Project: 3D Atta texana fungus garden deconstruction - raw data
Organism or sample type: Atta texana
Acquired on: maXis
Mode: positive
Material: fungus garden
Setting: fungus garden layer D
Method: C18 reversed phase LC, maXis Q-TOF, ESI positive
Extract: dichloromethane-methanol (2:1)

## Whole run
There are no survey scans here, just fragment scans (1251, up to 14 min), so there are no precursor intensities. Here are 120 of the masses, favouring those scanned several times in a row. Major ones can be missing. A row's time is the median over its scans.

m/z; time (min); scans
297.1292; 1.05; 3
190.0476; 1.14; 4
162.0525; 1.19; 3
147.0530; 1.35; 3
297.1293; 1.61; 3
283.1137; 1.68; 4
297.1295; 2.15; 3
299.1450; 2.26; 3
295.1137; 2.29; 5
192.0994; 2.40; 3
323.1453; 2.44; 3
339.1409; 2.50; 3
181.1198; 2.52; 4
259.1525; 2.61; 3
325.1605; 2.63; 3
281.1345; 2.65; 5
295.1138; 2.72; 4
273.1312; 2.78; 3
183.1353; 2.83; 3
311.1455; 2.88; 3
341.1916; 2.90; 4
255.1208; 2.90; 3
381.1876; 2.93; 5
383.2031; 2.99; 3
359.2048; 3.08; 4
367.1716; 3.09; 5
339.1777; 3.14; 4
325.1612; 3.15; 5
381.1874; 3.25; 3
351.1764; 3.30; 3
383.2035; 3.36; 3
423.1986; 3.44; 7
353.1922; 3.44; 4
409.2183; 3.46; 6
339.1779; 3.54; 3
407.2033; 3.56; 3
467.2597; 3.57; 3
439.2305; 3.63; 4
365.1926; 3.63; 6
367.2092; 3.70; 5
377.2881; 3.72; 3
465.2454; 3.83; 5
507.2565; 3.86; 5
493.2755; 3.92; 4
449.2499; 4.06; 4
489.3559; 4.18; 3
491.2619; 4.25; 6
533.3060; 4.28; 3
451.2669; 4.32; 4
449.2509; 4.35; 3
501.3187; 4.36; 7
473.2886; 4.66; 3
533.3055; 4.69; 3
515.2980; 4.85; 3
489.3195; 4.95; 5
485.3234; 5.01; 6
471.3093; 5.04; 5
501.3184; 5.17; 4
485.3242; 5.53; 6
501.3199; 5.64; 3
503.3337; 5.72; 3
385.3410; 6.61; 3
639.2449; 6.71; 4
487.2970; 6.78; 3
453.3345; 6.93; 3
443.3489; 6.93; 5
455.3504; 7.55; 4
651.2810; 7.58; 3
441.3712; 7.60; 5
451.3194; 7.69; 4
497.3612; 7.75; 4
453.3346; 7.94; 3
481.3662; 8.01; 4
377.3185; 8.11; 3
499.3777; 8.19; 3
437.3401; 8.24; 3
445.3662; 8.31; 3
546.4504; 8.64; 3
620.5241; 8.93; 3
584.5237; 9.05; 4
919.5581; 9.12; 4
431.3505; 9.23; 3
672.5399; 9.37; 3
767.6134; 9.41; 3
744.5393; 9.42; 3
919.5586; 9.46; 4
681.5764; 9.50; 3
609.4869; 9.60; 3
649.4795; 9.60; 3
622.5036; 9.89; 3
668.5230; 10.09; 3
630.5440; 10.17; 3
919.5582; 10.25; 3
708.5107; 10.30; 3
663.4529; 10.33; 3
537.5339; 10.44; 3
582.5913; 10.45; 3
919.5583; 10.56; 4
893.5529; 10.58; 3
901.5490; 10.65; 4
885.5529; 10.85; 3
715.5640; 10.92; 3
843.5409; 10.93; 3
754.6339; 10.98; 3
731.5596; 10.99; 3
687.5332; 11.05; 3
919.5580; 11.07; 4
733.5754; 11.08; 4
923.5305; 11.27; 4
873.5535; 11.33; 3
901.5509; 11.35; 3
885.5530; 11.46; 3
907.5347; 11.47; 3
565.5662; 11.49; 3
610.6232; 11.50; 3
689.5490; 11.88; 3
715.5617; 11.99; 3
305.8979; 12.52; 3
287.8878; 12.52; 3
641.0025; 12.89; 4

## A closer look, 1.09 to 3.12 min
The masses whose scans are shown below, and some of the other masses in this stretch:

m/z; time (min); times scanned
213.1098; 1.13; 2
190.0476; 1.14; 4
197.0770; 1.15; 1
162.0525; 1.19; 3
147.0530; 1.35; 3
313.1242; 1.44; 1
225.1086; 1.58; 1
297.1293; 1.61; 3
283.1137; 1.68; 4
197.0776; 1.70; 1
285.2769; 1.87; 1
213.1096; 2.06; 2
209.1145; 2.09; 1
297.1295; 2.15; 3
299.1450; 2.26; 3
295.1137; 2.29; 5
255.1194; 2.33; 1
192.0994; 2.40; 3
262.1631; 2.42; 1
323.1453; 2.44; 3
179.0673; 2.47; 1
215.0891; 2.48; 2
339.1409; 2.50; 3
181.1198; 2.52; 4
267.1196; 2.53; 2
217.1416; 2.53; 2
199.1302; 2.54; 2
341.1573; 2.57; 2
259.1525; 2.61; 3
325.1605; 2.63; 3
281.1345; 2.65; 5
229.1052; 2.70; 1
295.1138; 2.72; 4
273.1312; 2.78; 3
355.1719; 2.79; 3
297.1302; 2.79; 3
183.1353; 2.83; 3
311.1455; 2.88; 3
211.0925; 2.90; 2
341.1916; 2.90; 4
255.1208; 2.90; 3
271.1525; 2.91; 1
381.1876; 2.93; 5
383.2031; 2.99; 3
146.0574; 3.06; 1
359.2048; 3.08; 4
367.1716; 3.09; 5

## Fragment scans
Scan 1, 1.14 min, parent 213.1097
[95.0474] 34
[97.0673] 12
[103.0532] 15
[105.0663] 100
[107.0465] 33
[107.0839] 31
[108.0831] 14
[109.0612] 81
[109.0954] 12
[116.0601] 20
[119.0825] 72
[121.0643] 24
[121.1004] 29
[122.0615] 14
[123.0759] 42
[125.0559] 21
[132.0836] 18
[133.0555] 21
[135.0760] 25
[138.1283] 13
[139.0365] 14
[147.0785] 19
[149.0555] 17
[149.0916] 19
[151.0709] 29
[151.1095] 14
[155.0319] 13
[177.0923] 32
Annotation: Small ions: 149.0916 C5H13N2O3+.

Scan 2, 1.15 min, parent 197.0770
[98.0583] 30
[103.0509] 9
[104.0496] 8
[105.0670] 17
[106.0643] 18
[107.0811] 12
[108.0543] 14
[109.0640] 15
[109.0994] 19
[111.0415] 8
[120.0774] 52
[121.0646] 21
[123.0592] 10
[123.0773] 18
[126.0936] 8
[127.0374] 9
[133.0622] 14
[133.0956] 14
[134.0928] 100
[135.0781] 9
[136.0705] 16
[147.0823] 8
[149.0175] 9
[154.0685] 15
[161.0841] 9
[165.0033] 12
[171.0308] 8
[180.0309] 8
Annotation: Best ion formula, uncertain: C8H14NaO4+. A better scan would help confirm this. (p = 0.82).
Ranked candidates for C8H14O4 [M+Na]+:
  Dimethyl adipate, COC(=O)CCCCC(=O)OC: 34%
  not listed: 66%
Peak assignments:
  m/z 109.0640 C7H9O+
  m/z 111.0415 C4H8NaO2+ (C4H6O2 lost)
  m/z 121.0646 C8H9O+
  m/z 123.0773 C6H12NaO+ (C2H2O3 lost)
  m/z 127.0374 C4H8NaO3+ (C4H6O lost)
  m/z 133.0622 C7H10NaO+ (CH2O2 + H2O lost)
  m/z 135.0781 C7H12NaO+ (CH2O3 lost)

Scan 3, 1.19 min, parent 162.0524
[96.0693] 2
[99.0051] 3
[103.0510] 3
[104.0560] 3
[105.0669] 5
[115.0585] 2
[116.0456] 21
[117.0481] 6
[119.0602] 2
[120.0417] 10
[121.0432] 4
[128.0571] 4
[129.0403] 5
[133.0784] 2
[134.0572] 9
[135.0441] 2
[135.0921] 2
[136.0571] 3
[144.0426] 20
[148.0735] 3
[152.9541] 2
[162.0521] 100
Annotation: Composition C7H9NNaO2+; not identified further. A better scan would help confirm this.

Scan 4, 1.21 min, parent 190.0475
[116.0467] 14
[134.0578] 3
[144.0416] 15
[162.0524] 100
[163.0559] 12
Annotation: Precursor loses CO to 162.0524, CH2O2 to 144.0416, C2H2O3 to 116.0467. Formula candidates: C8H9NNaO3+ 0.16.

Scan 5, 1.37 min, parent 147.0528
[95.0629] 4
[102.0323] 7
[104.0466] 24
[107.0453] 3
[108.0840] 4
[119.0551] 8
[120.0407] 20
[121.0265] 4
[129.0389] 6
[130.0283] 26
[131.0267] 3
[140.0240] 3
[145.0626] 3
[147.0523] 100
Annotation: Best ion formula, uncertain: C6H8N2NaO+. A better scan would help confirm this.

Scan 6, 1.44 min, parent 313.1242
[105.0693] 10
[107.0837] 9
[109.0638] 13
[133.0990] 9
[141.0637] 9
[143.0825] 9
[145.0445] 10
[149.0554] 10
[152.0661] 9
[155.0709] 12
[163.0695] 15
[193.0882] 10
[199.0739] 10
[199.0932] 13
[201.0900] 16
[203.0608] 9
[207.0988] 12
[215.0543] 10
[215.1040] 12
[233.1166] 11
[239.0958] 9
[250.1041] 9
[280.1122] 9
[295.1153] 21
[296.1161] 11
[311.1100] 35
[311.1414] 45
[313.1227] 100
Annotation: Small ions: 155.0709 C8H11O3+, 105.0693 C8H9+.

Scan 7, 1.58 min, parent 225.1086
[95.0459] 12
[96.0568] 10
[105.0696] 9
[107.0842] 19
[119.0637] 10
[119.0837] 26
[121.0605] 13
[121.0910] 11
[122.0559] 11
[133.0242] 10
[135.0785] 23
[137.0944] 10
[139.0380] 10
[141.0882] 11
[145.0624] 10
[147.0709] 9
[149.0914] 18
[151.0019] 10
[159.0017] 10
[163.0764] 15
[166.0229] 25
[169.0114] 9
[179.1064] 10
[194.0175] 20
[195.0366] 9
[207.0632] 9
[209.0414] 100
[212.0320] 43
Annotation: Small ions: 149.0914 C5H13N2O3+.

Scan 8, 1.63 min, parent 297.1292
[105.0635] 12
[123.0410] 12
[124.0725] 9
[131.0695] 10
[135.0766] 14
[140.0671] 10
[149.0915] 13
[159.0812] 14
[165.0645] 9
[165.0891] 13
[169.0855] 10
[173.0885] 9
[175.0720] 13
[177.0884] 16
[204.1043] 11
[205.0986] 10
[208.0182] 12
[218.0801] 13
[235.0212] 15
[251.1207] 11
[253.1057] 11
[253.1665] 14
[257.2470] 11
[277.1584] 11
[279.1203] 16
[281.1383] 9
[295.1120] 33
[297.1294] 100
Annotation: Precursor loses C6H10O5 to 135.0766. Small ions: 149.0915 C5H13N2O3+.

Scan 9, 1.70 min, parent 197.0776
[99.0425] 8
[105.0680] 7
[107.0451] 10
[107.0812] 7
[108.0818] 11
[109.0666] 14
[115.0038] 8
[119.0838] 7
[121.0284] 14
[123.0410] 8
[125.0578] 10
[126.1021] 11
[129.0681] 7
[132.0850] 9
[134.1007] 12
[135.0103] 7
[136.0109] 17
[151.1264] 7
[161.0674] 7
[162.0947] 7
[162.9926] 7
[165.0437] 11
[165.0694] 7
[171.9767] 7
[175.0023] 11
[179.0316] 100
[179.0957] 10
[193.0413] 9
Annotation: Small ions: 126.1021 C6H12N3+, 107.0812 C3H11N2O2+.

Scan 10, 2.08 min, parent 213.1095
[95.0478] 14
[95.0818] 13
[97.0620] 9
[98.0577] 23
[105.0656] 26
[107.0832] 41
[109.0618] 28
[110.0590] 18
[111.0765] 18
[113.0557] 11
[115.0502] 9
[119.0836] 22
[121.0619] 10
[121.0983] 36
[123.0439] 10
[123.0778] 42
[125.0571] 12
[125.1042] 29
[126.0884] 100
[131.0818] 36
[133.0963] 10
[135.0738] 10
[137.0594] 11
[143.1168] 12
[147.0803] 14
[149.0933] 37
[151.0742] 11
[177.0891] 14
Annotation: Best ion formula, uncertain: C9H18NaO4+. This spectrum alone may not be enough to confirm it.

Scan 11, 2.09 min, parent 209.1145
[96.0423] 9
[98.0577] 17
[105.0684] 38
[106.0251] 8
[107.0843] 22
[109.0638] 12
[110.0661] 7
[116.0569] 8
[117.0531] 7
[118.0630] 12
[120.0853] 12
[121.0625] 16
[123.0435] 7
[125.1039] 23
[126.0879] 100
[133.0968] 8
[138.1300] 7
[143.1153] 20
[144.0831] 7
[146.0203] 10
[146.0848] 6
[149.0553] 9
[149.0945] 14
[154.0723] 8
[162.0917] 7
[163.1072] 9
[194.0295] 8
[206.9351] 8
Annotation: Best ion formula, uncertain: C10H18NaO3+. This spectrum alone may not be enough to confirm it. Some main peaks are unassigned, so the spectrum may be mixed.

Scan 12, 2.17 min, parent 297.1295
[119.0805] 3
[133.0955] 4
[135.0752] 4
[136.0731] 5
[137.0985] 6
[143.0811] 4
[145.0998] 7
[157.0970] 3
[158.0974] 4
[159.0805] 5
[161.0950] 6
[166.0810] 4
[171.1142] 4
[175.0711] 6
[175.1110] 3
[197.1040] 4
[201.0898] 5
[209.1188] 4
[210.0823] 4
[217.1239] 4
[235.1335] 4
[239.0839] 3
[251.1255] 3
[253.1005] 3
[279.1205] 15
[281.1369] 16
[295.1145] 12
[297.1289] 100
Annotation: Small ions: 157.0970 C7H13N2O2+, 143.0811 C6H11N2O2+.

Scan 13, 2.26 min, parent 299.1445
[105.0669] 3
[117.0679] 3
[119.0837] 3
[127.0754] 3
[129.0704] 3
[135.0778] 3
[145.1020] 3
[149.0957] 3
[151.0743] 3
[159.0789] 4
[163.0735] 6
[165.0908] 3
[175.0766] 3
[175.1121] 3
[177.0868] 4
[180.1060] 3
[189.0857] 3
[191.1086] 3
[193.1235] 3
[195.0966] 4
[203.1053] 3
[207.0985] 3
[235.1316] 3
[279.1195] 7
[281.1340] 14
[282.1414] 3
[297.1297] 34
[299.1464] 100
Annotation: Best ion formula, uncertain: C13H24NaO6+. A better scan would help confirm this.

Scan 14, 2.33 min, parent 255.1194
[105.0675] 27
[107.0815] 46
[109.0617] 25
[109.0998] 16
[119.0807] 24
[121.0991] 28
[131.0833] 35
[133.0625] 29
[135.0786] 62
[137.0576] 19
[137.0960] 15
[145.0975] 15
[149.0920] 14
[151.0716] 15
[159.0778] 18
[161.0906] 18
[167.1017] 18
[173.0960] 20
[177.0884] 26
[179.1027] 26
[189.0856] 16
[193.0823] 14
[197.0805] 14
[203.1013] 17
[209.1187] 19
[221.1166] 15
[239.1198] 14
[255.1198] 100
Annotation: Precursor loses C6H10O4 to 109.0617. Small ions: 149.0920 C5H13N2O3+, 119.0807 C4H11N2O2+, 107.0815 C3H11N2O2+.

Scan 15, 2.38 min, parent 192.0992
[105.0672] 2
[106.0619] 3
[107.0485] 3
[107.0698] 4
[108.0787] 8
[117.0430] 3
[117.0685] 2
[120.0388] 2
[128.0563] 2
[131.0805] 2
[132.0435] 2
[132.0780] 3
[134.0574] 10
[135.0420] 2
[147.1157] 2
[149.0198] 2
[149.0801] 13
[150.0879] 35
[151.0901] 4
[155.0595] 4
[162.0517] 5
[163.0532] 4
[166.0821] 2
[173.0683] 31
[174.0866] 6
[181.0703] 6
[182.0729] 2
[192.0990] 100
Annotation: Best ion formula, uncertain: C9H15NNaO2+. A better scan would help confirm this. (p = 0.74).
Peak assignments:
  m/z 106.0619 C5H9NNa+ (C4H6O2 lost)
  m/z 107.0485 C7H7O+
  m/z 108.0787 C5H11NNa+ (C4H4O2 lost)
  m/z 132.0780 C7H11NNa+ (C2H4O2 lost)
  m/z 134.0574 C6H9NNaO+ (C3H6O lost)
  m/z 135.0420 C6H8NaO2+ (C3H7N lost)
  m/z 150.0879 C7H13NNaO+ (C2H2O lost)
  m/z 162.0517 C7H9NNaO2+ (C2H6 lost)
  m/z 192.0990 C9H15NNaO2+ (precursor)

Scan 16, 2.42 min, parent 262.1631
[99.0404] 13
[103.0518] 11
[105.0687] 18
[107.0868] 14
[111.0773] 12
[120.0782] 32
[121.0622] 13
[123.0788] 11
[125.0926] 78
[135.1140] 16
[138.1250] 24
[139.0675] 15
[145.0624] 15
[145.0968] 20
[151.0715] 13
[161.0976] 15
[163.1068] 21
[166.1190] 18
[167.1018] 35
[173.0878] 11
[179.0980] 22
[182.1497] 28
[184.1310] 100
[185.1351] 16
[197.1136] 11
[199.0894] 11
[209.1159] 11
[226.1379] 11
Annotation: Best ion formula, uncertain: C12H24NO5+. A better scan would help confirm this. Some main peaks are unassigned, so the spectrum may be mixed.

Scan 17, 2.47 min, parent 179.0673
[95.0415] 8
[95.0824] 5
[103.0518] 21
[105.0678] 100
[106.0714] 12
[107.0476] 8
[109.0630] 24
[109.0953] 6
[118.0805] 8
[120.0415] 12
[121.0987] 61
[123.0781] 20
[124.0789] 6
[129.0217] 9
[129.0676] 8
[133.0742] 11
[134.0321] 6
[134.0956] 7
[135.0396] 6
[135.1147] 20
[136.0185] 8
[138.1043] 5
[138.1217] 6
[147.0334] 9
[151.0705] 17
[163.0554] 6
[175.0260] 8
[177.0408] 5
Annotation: Best ion formula, uncertain: C8H12NaO3+. (p = 0.63).
Peak assignments:
  m/z 107.0476 C5H8NaO+ (C3H4O2 lost)
  m/z 109.0630 C5H10NaO+ (C3H2O2 lost)
  m/z 123.0781 C6H12NaO+ (C2O2 lost)

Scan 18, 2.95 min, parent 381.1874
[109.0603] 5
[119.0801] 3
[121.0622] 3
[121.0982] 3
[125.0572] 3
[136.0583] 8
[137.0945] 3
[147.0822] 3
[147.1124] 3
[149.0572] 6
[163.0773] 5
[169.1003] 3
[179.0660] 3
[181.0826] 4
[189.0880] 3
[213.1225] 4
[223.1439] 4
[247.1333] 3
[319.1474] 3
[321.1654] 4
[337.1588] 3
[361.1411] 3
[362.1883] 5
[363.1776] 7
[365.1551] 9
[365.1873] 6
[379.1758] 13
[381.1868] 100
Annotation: Best ion formula, uncertain: C18H30NaO7+. A better scan would help confirm this.

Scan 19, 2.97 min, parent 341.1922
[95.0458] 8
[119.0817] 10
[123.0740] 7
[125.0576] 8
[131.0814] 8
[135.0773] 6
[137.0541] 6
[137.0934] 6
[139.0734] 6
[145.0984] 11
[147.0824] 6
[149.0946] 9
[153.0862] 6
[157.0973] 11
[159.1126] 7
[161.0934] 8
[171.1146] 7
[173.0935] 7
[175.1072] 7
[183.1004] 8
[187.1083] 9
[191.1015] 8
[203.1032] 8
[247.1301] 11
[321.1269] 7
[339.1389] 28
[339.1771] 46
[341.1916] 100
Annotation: Small ions: 131.0814 C5H11N2O2+, 119.0817 C4H11N2O2+.

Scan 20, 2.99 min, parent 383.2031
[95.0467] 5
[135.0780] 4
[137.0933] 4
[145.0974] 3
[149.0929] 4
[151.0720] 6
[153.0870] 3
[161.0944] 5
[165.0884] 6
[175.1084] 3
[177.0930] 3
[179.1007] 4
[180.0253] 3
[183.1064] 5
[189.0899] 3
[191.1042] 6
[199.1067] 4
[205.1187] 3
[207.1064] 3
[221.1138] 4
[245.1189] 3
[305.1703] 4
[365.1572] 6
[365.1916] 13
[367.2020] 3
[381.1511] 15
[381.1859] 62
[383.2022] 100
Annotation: Precursor loses H2O to 365.1916.

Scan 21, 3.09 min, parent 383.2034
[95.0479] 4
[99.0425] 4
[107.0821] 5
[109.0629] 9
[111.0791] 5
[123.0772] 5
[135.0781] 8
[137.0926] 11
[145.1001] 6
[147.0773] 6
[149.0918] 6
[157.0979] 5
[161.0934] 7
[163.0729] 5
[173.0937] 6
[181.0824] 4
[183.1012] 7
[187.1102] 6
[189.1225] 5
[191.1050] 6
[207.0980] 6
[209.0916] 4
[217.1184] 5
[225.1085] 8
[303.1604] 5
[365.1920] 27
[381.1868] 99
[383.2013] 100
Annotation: Precursor loses H2O to 365.1920. Formula candidates: C18H32NaO7+ 0.68; C16H27N6O5+ 0.20. Top candidate: [M+Na]+ of C18H32O7. If C18H32NaO7+: peaks explained: 365.1920 C18H30NaO6+, 225.1085 C10H18NaO4+, 207.0980 C10H16NaO3+, 191.1050 C10H16NaO2+, 187.1102 C11H16NaO+, 183.1012 C10H15O3+, 181.0824 C8H14NaO3+, 173.0937 C10H14NaO+, 163.0729 C8H12NaO2+, 161.0934 C9H14NaO+, 147.0773 C8H12NaO+, 137.0926 C7H14NaO+, 135.0781 C7H12NaO+, 123.0772 C6H12NaO+, 109.0629 C5H10NaO+, 99.0425 C3H8NaO2+.

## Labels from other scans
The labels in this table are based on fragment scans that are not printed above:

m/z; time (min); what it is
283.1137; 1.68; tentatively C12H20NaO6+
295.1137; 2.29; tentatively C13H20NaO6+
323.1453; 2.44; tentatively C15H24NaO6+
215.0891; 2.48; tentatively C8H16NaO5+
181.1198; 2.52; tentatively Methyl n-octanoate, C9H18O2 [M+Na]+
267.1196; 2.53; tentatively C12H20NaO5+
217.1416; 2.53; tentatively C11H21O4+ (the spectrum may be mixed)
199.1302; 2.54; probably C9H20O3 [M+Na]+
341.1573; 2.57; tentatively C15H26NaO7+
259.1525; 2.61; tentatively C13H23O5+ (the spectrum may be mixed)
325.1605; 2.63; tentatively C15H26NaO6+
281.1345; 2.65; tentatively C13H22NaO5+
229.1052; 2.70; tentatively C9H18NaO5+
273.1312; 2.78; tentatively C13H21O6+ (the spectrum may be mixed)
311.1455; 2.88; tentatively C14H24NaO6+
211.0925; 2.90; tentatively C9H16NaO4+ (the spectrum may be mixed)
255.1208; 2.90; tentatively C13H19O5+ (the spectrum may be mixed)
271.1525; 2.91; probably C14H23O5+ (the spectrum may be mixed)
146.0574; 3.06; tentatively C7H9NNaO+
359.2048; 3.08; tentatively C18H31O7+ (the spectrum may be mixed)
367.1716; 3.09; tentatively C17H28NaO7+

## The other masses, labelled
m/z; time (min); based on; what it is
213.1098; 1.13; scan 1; not assigned
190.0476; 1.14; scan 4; not assigned
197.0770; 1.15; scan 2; tentatively C8H14NaO4+
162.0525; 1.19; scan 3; probably C7H9NNaO2+
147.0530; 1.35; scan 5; tentatively C6H8N2NaO+
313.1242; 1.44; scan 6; not assigned
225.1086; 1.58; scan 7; not assigned
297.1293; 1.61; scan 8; not assigned
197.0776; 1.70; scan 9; not assigned
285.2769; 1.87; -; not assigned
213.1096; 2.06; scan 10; tentatively C9H18NaO4+
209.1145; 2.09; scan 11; tentatively C10H18NaO3+ (the spectrum may be mixed)
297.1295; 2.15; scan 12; not assigned
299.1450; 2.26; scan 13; tentatively C13H24NaO6+
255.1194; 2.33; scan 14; not assigned
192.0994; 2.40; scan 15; tentatively C9H15NNaO2+
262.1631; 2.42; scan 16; tentatively C12H24NO5+ (the spectrum may be mixed)
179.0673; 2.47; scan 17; tentatively C8H12NaO3+
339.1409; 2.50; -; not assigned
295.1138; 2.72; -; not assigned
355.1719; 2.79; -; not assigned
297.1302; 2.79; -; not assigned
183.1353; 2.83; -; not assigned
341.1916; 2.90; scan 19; not assigned
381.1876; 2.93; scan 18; tentatively C18H30NaO7+
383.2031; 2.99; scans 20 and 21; not assigned